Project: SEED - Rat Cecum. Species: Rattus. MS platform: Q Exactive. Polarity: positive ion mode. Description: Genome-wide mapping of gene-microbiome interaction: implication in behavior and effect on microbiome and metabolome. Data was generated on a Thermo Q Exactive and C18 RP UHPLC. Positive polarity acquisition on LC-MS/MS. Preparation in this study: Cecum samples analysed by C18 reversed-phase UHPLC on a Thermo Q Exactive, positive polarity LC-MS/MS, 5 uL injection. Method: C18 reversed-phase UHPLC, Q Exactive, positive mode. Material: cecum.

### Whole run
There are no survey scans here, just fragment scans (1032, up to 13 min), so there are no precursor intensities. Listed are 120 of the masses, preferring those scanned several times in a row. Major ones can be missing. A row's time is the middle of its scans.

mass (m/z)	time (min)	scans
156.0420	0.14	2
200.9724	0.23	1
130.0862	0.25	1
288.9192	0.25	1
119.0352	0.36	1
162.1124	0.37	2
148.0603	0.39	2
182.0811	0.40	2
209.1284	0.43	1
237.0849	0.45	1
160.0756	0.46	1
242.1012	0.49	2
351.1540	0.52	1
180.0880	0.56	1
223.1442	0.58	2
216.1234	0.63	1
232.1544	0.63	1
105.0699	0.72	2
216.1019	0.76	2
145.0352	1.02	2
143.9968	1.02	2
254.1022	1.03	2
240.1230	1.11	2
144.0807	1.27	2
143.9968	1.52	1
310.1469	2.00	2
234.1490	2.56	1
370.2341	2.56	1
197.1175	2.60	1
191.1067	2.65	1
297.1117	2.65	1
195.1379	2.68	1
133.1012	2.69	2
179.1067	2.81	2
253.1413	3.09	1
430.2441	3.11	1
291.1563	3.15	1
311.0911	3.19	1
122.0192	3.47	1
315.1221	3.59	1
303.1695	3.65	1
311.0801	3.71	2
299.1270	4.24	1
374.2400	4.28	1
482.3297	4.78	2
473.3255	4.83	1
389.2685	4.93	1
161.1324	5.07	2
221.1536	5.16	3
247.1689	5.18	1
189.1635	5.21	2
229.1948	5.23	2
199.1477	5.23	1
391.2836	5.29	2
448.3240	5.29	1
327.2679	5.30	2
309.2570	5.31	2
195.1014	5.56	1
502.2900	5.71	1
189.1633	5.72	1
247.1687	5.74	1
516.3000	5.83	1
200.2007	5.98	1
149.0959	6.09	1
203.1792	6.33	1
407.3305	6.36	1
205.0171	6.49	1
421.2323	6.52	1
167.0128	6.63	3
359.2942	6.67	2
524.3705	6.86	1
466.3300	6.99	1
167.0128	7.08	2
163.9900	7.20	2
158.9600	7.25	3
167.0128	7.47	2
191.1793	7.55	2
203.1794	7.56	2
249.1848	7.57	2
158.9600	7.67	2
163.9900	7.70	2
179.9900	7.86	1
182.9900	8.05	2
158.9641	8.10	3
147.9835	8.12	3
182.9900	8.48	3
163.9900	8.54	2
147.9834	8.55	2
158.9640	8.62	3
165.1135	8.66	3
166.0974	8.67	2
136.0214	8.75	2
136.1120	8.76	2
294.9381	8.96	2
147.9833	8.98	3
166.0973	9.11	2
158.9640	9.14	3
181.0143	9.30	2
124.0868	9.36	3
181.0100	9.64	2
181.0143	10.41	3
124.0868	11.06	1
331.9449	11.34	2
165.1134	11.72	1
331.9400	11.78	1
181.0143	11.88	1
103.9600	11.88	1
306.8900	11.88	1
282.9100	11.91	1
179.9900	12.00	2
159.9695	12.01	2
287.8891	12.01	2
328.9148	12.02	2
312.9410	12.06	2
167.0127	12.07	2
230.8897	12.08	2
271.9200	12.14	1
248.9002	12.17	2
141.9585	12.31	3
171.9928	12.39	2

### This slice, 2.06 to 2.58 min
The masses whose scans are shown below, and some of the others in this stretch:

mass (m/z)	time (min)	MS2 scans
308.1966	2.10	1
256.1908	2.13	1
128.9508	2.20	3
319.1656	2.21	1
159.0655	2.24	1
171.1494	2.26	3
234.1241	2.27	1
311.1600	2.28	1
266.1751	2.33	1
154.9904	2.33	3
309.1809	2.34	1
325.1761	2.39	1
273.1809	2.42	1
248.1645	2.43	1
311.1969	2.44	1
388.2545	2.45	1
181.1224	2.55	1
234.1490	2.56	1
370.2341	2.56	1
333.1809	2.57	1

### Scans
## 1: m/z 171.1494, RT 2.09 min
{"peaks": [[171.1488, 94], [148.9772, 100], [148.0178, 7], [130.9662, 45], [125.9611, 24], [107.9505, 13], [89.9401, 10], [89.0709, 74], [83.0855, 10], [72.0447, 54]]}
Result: Tentative composition C9H19N2O+.

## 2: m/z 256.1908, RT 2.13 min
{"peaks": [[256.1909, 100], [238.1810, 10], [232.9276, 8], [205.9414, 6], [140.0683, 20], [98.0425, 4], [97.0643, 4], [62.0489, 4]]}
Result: Composition C14H26NO3+; not identified further. A better scan would help confirm this.

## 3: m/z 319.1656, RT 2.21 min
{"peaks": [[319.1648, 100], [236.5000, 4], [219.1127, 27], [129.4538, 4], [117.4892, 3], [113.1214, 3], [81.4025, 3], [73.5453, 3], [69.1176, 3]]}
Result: Likely formula C17H22N2O4 ([M+H]+, ion C17H23N2O4+). A better scan would help confirm this.
Peaks:
219.1127 C12H15N2O2+ loss of C5H8O2
319.1648 precursor

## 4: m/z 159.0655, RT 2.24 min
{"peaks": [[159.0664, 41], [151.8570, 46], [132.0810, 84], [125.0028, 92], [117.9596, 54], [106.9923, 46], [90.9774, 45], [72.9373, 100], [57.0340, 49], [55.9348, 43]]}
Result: Tentative composition C7H11O4+. A better scan would help confirm this. Much of the strong signal is not assigned to this ion.

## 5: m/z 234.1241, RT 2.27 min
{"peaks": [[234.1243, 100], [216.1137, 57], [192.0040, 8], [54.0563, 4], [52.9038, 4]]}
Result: Likely formula C12H15N3O2 ([M+H]+, ion C12H16N3O2+). A better scan would help confirm this.
Peaks:
216.1137 C12H14N3O+ loss of H2O
234.1243 precursor

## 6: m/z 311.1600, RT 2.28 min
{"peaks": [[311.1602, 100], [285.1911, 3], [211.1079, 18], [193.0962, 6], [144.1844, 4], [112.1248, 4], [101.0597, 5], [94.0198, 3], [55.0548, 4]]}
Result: Tentative composition C15H23N2O5+. A better scan would help confirm this.
Peaks:
55.0548 C4H7+
101.0597 C5H9O2+
193.0962 C10H13N2O2+ loss of C5H10O3
211.1079 C10H15N2O3+ loss of C5H8O2
311.1602 precursor

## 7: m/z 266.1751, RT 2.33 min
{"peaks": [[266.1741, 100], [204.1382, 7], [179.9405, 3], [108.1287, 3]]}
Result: Likely formula C15H23NO3 ([M+H]+, ion C15H24NO3+).
Peaks:
204.1382 C13H18NO+ loss of C2H6O2
266.1741 precursor

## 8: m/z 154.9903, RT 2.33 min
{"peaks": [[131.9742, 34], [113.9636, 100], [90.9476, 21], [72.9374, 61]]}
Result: Likely inorganic or metal-containing ion.

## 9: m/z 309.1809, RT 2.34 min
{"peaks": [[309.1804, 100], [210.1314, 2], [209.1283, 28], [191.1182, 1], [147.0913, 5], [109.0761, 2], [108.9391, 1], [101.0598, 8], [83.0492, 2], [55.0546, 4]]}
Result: Tentative composition C16H25N2O4+.
Peaks:
55.0546 C4H7+
83.0492 C5H7O+
101.0598 C5H9O2+
109.0761 C6H9N2+
147.0913 C9H11N2+ loss of C7H14O4
191.1182 C11H15N2O+ loss of C5H10O3
209.1283 C11H17N2O2+ loss of C5H8O2
309.1804 precursor

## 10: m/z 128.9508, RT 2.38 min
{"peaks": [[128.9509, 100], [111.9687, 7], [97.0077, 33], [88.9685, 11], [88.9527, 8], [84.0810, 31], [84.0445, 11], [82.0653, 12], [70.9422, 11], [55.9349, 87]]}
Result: Likely inorganic or metal-containing ion.

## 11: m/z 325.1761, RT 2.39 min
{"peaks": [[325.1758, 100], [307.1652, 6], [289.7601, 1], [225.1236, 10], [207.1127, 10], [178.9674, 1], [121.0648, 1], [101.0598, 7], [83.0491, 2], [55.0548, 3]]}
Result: Tentative composition C16H25N2O5+.
Peaks:
55.0548 C4H7+
83.0491 C5H7O+
101.0598 C5H9O2+
121.0648 C8H9O+
207.1127 C11H15N2O2+ loss of C5H10O3
225.1236 C11H17N2O3+ loss of C5H8O2
307.1652 C16H23N2O4+ loss of H2O
325.1758 precursor

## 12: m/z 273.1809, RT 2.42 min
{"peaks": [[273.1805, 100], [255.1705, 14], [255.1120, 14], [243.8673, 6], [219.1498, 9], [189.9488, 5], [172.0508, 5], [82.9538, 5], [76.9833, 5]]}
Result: Tentative composition C13H25N2O4+.

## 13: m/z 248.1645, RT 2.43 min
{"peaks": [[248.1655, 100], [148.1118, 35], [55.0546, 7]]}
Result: Likely formula C15H21NO2 ([M+H]+, ion C15H22NO2+).
Peaks:
55.0546 C4H7+ loss of C11H15NO2
148.1118 C10H14N+ loss of C5H8O2
248.1655 precursor

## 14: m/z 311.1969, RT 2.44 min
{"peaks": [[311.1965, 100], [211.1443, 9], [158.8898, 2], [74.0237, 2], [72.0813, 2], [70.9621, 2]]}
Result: Tentative composition C16H27N2O4+. A better scan would help confirm this.
Peaks:
72.0813 C4H10N+
74.0237 C2H4NO2+
211.1443 C11H19N2O2+ loss of C5H8O2
311.1965 precursor

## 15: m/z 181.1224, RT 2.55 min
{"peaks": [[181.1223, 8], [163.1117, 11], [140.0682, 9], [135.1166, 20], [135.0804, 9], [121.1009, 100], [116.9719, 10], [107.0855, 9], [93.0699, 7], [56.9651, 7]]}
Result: Likely formula C11H16O2 ([M+H]+, ion C11H17O2+).
Ranked candidates for C11H16O2 [M+H]+:
Dihydroactinidiolide, CC1(C)CCCC2(C)OC(=O)C=C12 (0.30)
5,6,7a-trimethyl-3,3a,4,7-tetrahydro-1-benzofuran-2-one, CC1=C(C)CC2(C)OC(=O)CC2C1 (0.08)
O=C1CC2CCCC3CCCC32O1 (0.05)
6,6,8-trimethyl-2-oxabicyclo[3.3.1]non-7-en-3-one, CC1=CC(C)(C)C2CC(=O)OC1C2 (0.04)
7-oxatricyclo[4.3.3.01,6]dodecan-8-one, O=C1CC23CCCCC2(CCC3)O1 (0.03)
other (0.50)
Peaks:
93.0699 C7H9+ loss of C4H8O2
107.0855 C8H11+ loss of C3H6O2
121.1009 C9H13+ loss of C2H4O2
135.0804 C9H11O+ loss of C2H6O
135.1166 C10H15+ loss of CH2O2
163.1117 C11H15O+ loss of H2O
181.1223 precursor

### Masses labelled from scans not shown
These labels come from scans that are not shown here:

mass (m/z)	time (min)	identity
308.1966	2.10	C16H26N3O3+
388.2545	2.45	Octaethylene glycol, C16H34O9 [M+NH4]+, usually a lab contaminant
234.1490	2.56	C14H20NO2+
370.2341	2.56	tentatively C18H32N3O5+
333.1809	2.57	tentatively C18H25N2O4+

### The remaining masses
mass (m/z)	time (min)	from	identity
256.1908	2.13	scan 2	probably C14H26NO3+
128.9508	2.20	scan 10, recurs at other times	probably an inorganic or metal-containing ion (perhaps background, or a peak's tail)
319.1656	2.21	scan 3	probably C17H22N2O4 [M+H]+
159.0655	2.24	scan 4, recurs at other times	tentatively C7H11O4+ (the spectrum may be mixed) (perhaps background, or a peak's tail)
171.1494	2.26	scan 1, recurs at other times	tentatively C9H19N2O+ (perhaps background, or a peak's tail)
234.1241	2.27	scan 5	probably C12H15N3O2 [M+H]+
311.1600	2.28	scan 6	tentatively C15H23N2O5+
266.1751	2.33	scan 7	probably C15H23NO3 [M+H]+
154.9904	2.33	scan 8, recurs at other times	probably an inorganic or metal-containing ion (perhaps background, or a peak's tail)
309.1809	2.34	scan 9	tentatively C16H25N2O4+
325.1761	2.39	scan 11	tentatively C16H25N2O5+
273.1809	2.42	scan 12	tentatively C13H25N2O4+
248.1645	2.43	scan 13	probably C15H21NO2 [M+H]+
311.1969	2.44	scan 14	tentatively C16H27N2O4+
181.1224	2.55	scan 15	probably C11H16O2 [M+H]+